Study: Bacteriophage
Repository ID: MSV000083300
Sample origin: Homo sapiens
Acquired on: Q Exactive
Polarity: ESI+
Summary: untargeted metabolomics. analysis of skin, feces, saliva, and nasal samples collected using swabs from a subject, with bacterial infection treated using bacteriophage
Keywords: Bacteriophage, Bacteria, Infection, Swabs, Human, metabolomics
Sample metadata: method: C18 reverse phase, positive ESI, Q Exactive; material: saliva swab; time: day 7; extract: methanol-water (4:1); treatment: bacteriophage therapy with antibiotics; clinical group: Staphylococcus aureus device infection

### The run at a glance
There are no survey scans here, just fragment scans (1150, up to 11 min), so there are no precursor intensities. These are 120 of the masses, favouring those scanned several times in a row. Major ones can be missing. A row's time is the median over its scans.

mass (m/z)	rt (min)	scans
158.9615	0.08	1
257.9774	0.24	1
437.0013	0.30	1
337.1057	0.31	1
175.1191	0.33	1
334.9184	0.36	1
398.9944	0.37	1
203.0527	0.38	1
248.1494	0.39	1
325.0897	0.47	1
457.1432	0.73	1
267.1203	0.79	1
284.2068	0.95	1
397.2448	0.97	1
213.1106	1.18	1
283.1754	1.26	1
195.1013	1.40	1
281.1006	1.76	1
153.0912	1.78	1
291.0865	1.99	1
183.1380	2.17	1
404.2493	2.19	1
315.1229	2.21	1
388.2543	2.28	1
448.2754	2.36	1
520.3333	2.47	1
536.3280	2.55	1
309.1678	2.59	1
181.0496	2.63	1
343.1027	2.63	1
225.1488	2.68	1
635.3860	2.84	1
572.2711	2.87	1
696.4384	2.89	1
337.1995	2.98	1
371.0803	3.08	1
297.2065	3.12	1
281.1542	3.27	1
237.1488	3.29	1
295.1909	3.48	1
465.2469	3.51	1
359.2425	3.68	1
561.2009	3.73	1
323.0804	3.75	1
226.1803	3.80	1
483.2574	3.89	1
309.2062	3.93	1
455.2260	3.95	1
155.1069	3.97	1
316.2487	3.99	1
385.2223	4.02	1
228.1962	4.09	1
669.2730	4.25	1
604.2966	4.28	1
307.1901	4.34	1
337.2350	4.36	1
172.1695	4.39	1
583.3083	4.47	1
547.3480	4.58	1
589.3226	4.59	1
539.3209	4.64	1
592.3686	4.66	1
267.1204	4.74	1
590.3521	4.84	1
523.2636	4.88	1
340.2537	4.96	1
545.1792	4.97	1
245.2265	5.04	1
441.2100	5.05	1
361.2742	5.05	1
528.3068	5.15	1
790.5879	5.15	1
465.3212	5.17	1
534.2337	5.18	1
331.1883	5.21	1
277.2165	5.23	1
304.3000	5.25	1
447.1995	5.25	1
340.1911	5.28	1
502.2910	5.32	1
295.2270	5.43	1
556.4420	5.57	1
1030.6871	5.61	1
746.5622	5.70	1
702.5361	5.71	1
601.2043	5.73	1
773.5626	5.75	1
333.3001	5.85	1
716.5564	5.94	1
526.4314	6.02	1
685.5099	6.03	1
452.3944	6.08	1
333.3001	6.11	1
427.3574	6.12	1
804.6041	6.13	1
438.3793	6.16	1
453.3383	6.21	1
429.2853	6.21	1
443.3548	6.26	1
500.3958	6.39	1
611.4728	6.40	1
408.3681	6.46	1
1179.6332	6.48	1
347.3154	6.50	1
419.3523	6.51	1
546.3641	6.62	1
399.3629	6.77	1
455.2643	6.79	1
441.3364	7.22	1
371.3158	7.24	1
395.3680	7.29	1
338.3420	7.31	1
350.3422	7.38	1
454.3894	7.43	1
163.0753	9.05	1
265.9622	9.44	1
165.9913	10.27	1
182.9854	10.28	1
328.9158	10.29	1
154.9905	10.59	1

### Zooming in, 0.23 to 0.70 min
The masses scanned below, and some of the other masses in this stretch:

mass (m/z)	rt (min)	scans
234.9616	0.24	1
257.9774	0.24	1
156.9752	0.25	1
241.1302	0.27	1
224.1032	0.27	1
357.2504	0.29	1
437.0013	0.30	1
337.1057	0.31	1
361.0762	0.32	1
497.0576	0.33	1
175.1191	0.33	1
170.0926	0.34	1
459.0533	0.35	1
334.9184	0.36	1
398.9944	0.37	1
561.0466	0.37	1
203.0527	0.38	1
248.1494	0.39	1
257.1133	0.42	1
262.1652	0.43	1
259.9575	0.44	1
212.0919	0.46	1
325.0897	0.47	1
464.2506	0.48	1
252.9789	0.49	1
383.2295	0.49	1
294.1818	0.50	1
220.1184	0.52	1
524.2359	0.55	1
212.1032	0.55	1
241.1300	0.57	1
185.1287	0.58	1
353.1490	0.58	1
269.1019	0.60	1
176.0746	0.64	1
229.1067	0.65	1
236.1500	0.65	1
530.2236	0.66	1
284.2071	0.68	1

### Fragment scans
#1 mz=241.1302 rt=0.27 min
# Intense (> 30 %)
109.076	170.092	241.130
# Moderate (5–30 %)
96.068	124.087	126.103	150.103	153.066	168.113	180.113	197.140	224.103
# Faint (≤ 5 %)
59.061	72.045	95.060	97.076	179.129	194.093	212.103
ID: [M+H]+ of Anserine (C10H16N4O3); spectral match. N(C(=O)CCN)C(Cc1cncn1C)C(=O)O.
Peak assignments:
  59.061 = C2H7N2+ loss of C8H10N2O3
  72.045 = C3H6NO+ loss of C7H11N3O2
  95.060 = C5H7N2+ (*Cc1cncn1C)
  97.076 = C5H9N2+ (*Cc1cncn1C)
  109.076 = C6H9N2+ loss of C4H8N2O3
  124.087 = C6H10N3+ loss of C4H7NO3
  126.103 = C6H12N3+ loss of C4H5NO3
  150.103 = C8H12N3+ loss of C2H5NO3
  153.066 = C7H9N2O2+ (*C(Cc1cncn1C)C(=O)O)
  168.113 = C8H14N3O+ loss of C2H3NO2
  170.092 = C7H12N3O2+ (*NC(Cc1cncn1C)C(=O)O)
  179.129 = C9H15N4+ loss of CH2O3
  180.113 = C9H14N3O+ loss of CH3NO2
  194.093 = C9H12N3O2+ loss of CH5NO
  197.140 = C9H17N4O+ loss of CO2
  212.103 = C9H14N3O3+ loss of CH3N
  224.103 = C10H14N3O3+ loss of NH3
  241.130 = C10H17N4O3+ (precursor)

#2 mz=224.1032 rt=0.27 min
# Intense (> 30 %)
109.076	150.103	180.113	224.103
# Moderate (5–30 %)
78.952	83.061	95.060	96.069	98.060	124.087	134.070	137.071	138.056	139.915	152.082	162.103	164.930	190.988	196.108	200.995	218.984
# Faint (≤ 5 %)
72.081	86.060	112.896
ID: Comes out with scan 1, and the two masses fit one molecule, C10H16N4O3, as [M+H]+ there and [M+H-NH3]+ here. So this ion is probably C10H14N3O3+.
Peak assignments:
  72.081 = C4H10N+ loss of C6H4N2O3
  83.061 = C4H7N2+ loss of C6H7NO3
  86.060 = C4H8NO+ loss of C6H6N2O2
  95.060 = C5H7N2+ loss of C5H7NO3
  98.060 = C5H8NO+ loss of C5H6N2O2
  109.076 = C6H9N2+ loss of C4H5NO3
  124.087 = C6H10N3+ loss of C4H4O3
  137.071 = C7H9N2O+ loss of C3H5NO2
  138.056 = C7H8NO2+ loss of C3H6N2O
  150.103 = C8H12N3+ loss of C2H2O3
  152.082 = C7H10N3O+ loss of C3H4O2
  162.103 = C9H12N3+ loss of CH2O3
  180.113 = C9H14N3O+ loss of CO2
  196.108 = C9H14N3O2+ loss of CO
  224.103 = C10H14N3O3+ (precursor)

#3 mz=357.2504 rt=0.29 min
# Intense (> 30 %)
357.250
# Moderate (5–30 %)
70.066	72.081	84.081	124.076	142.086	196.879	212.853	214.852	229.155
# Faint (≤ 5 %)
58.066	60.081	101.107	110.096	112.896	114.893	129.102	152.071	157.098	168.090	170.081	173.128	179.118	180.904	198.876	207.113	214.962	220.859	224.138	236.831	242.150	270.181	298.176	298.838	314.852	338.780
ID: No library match. Ranked ion formulas (unconfirmed): C17H33N4O4+ 0.09. Neutral losses: C3H9N to 298.176. Small ions: 170.081 C8H12NO3+, 157.098 C7H13N2O2+, 152.071 C8H10NO2+, 142.086 C7H12NO2+, 129.102 C6H13N2O+, 124.076 C7H10NO+, 110.096 C7H12N+, 101.107 C5H13N2+, 84.081 C5H10N+, 72.081 C4H10N+, 70.066 C4H8N+, 60.081 C3H10N+, 58.066 C3H8N+. Commonly read as 84.081 (lysine or pipecolate immonium), 70.066 (proline immonium), though other structures fit.

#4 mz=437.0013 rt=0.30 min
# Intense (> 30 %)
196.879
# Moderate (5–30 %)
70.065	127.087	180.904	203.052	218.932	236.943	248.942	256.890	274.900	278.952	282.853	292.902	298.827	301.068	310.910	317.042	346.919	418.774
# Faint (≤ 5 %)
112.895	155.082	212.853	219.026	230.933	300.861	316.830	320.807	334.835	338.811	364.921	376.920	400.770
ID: Likely inorganic or metal-containing ion. (p = 0.65)

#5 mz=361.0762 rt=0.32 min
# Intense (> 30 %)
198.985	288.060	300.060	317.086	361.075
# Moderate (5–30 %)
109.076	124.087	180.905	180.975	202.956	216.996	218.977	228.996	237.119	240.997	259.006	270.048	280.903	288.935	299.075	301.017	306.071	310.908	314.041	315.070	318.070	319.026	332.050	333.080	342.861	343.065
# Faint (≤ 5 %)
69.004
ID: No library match. Ranked ion formulas (unconfirmed): C17H15FN2O4P+ 0.28. Neutral losses: CO to 333.080, HNCO to 318.070, CO2 to 317.086, CH2O2 to 315.070. Small ions: 124.087 C6H10N3+, 109.076 C6H9N2+.

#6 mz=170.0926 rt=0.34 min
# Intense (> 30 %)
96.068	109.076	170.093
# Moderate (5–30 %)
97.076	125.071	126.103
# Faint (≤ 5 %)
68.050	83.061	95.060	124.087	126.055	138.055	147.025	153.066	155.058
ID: [M+H]+, C7H11N3O2, Cn1cncc1CC(N)C(=O)O, 3-methylhistidine [level 2] Alternative with the same formula: 1-Methyl-L-histidine (Cn1cnc(CC(N)C(=O)O)c1). Compound class: Organic acids and derivatives > Carboxylic acids and derivatives.
Peak assignments:
  68.050 = C4H6N+ loss of C3H6N2O2
  83.061 = C4H7N2+ loss of C3H5NO2
  95.060 = C5H7N2+ loss of C2H5NO2
  97.076 = C5H9N2+ loss of C2H3NO2
  109.076 = C6H9N2+ loss of CH3NO2
  124.087 = C6H10N3+ loss of CH2O2
  125.071 = C6H9N2O+ loss of CH3NO
  126.103 = C6H12N3+ loss of CO2
  153.066 = C7H9N2O2+ loss of NH3
  170.093 = C7H12N3O2+ (precursor)

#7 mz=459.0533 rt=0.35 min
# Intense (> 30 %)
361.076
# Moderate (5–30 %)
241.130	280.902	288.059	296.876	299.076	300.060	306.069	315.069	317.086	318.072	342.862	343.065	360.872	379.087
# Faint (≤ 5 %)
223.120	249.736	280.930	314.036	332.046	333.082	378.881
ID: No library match. No confident formula. Neutral losses: HPO3 to 379.087, H3PO4 to 361.076.

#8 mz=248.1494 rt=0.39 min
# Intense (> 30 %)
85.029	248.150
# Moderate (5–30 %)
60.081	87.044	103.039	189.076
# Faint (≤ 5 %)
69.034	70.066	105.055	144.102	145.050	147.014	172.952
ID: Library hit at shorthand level: CAR 4:0;O | C11H21NO5 | [M+H]+. Only the carbons, unsaturation and extra oxygens of the chain are known. (acylcarnitine).
Peak assignments:
  60.081 = C3H10N+ loss of C8H12O5
  85.029 = C4H5O2+ loss of C7H17NO3
  103.039 = C4H7O3+ loss of C7H15NO2
  144.102 = C7H14NO2+ loss of C4H8O3
  189.076 = C8H13O5+ loss of C3H9N
  248.150 = C11H22NO5+ (precursor)

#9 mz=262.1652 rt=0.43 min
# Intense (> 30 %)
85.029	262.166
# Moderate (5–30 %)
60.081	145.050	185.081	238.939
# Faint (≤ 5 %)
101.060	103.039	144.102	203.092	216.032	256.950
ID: acylcarnitine; CAR 5:0;O; C12H23NO5; [M+H]+. The places of the oxygens and of any double bond are not determined.
Peak assignments:
  60.081 = C3H10N+
  85.029 = C4H5O2+ loss of C8H19NO3
  103.039 = C4H7O3+ loss of C8H17NO2
  144.102 = C7H14NO2+ loss of C5H10O3
  145.050 = C6H9O4+ loss of C6H15NO
  185.081 = C9H13O4+
  262.166 = C12H24NO5+ (precursor)

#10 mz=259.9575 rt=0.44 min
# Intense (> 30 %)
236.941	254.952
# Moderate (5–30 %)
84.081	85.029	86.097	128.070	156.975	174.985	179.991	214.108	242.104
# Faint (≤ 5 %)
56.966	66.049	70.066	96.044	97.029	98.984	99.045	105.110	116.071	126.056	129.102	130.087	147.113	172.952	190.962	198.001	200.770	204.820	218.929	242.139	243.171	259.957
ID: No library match. No confident formula.

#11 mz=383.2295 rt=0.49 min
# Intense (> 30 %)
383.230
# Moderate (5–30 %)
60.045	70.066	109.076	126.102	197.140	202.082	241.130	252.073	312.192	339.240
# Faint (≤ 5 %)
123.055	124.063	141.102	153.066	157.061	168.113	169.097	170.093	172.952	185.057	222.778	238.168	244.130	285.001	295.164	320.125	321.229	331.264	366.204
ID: Best ion formula, uncertain: C18H31N4O5+. (p = 0.55).
Peak assignments:
  60.045 = C2H6NO+
  70.066 = C4H8N+
  109.076 = C6H9N2+
  123.055 = C6H7N2O+
  124.063 = C6H8N2O+•
  126.102 = C6H12N3+
  141.102 = C7H13N2O+
  153.066 = C7H9N2O2+
  157.061 = C6H9N2O3+
  168.113 = C8H14N3O+
  169.097 = C8H13N2O2+
  170.093 = C7H12N3O2+
  197.140 = C9H17N4O+ loss of C9H14O4
  202.082 = C7H12N3O4+ loss of C11H19NO
  238.168 = C13H22N2O2+•
  241.130 = C10H17N4O3+ loss of C8H14O2
  244.130 = C10H18N3O4+ loss of C8H13NO
  312.192 = C15H26N3O4+ loss of C3H5NO
  321.229 = C17H29N4O2+ loss of CH2O3
  339.240 = C17H31N4O3+ loss of CO2
  366.204 = C18H28N3O5+ loss of NH3
  383.230 = C18H31N4O5+ (precursor)

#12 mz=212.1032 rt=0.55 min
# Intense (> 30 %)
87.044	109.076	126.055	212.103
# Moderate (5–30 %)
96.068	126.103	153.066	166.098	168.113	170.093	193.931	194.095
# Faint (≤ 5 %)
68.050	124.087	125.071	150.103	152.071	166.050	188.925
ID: C9H13N3O3, seen as [M+H]+; assigned to N-Acetyl-3-methylhistidine, CC(=O)NC(Cc1cncn1C)C(=O)O. (p = 0.95). Likely class: Carboxylic acids and derivatives.
Peak assignments:
  87.044 = C4H7O2+ loss of C5H7N3O
  109.076 = C6H9N2+ loss of C3H5NO3
  124.087 = C6H10N3+ loss of C3H4O3
  126.055 = C6H8NO2+ loss of C3H6N2O
  126.103 = C6H12N3+ loss of C3H2O3
  153.066 = C7H9N2O2+ (*C(Cc1cncn1C)C(=O)O)
  166.098 = C8H12N3O+ loss of CH2O2
  168.113 = C8H14N3O+ loss of CO2
  170.093 = C7H12N3O2+ loss of C2H2O
  212.103 = C9H14N3O3+ (precursor)
Possible structures for C9H13N3O3 [M+H]+ (probability):
  N-Acetyl-3-methylhistidine, CC(=O)NC(Cc1cncn1C)C(=O)O 0.95
  none of these 0.05

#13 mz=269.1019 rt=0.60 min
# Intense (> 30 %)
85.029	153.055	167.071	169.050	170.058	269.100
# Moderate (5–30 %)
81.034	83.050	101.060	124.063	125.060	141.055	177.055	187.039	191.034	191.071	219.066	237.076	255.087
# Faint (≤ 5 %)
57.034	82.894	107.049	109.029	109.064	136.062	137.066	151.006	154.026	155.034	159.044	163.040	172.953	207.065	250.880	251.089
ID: Formula only (level 4): C13H16O6, [M+H]+.
Peak assignments:
  81.034 = C5H5O+ loss of C8H12O5
  83.050 = C5H7O+ loss of C8H10O5
  85.029 = C4H5O2+ loss of C9H12O4
  101.060 = C5H9O2+ loss of C8H8O4
  125.060 = C7H9O2+ loss of C6H8O4
  141.055 = C7H9O3+ loss of C6H8O3
  153.055 = C8H9O3+ loss of C5H8O3
  159.044 = C10H7O2+
  167.071 = C9H11O3+ loss of C4H6O3
  169.050 = C8H9O4+ loss of C5H8O2
  170.058 = C8H10O4+•
  177.055 = C10H9O3+ loss of C3H8O3
  187.039 = C11H7O3+
  191.034 = C10H7O4+
  191.071 = C11H11O3+ loss of C2H6O3
  219.066 = C12H11O4+
  237.076 = C12H13O5+ loss of CH4O
  255.087 = C12H15O6+ loss of CH2
  269.100 = C13H17O6+ (precursor)

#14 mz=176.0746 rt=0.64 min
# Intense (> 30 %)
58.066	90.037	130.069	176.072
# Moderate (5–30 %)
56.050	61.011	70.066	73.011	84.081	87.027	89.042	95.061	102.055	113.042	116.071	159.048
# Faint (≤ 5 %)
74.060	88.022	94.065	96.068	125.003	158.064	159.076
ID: Ion formula C7H14NO2S+; adduct and structure open. (p = 1.00). Likely class: Carboxylic acids and derivatives.
Peak assignments:
  56.050 = C3H6N+ loss of C4H8O2S
  58.066 = C3H8N+ loss of C4H6O2S
  61.011 = C2H5S+ loss of C5H9NO2
  70.066 = C4H8N+ loss of C3H6O2S
  73.011 = C3H5S+ loss of C4H9NO2
  84.081 = C5H10N+ loss of C2H4O2S
  87.027 = C4H7S+ loss of C3H7NO2
  89.042 = C4H9S+ loss of C3H5NO2
  90.037 = C3H8NS+ loss of C4H6O2
  102.055 = C4H8NO2+ loss of C3H6S
  113.042 = C6H9S+ loss of CH5NO2
  116.071 = C5H10NO2+ loss of C2H4S
  130.069 = C6H12NS+ loss of CH2O2
  158.064 = C7H12NOS+ loss of H2O
  159.048 = C7H11O2S+ loss of NH3
  176.072 = C7H14NO2S+ (precursor)

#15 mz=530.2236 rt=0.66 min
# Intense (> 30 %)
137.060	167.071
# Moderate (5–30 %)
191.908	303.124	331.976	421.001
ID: Likely formula C24H32O12 ([M+NH4]+, ion C24H36NO12+). (p = 0.98).
Peak assignments:
  137.060 = C8H9O2+
  167.071 = C9H11O3+
  303.124 = C17H19O5+

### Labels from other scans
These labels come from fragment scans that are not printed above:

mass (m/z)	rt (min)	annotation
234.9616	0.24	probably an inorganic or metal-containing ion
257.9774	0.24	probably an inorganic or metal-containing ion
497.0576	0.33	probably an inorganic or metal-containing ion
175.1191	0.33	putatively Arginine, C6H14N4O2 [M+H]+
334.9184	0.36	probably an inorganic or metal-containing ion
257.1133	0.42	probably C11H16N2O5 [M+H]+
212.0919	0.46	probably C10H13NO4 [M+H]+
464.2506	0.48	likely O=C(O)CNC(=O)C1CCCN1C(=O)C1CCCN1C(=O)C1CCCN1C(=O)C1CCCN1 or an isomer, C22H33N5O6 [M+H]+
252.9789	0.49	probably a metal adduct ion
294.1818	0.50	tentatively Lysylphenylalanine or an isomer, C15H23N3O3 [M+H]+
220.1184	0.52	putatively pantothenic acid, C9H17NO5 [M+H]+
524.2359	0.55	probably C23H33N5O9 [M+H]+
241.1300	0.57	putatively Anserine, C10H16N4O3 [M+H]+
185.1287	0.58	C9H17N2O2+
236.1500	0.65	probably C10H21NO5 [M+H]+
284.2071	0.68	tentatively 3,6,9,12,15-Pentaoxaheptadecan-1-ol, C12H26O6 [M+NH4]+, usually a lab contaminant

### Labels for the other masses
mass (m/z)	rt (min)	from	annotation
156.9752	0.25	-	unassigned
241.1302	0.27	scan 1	putatively Anserine, C10H16N4O3 [M+H]+
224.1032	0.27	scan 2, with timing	probably [M+H-NH3]+ of the molecule that gives 241.1302 (putatively Anserine)
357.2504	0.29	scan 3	unassigned
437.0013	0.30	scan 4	probably an inorganic or metal-containing ion
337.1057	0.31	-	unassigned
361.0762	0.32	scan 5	unassigned
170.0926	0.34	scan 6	putatively 3-methylhistidine or an isomer, C7H11N3O2 [M+H]+
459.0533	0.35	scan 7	unassigned
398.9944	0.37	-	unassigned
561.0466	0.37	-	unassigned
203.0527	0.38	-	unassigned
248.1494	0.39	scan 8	putatively CAR 4:0;O, C11H21NO5 [M+H]+
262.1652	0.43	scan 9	CAR 5:0;O, C12H23NO5 [M+H]+
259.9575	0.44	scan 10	unassigned
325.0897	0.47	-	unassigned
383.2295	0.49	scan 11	tentatively C18H31N4O5+
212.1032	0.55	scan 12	N-Acetyl-3-methylhistidine, C9H13N3O3 [M+H]+
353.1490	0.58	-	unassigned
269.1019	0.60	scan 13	probably C13H16O6 [M+H]+
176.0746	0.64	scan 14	C7H14NO2S+
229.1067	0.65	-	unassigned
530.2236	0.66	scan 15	probably C24H32O12 [M+NH4]+

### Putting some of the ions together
- At 0.27 min, 2 masses probably come from one molecule, putatively Anserine (C10H16N4O3): 241.1302 [M+H]+ and 224.1032 [M+H-NH3]+.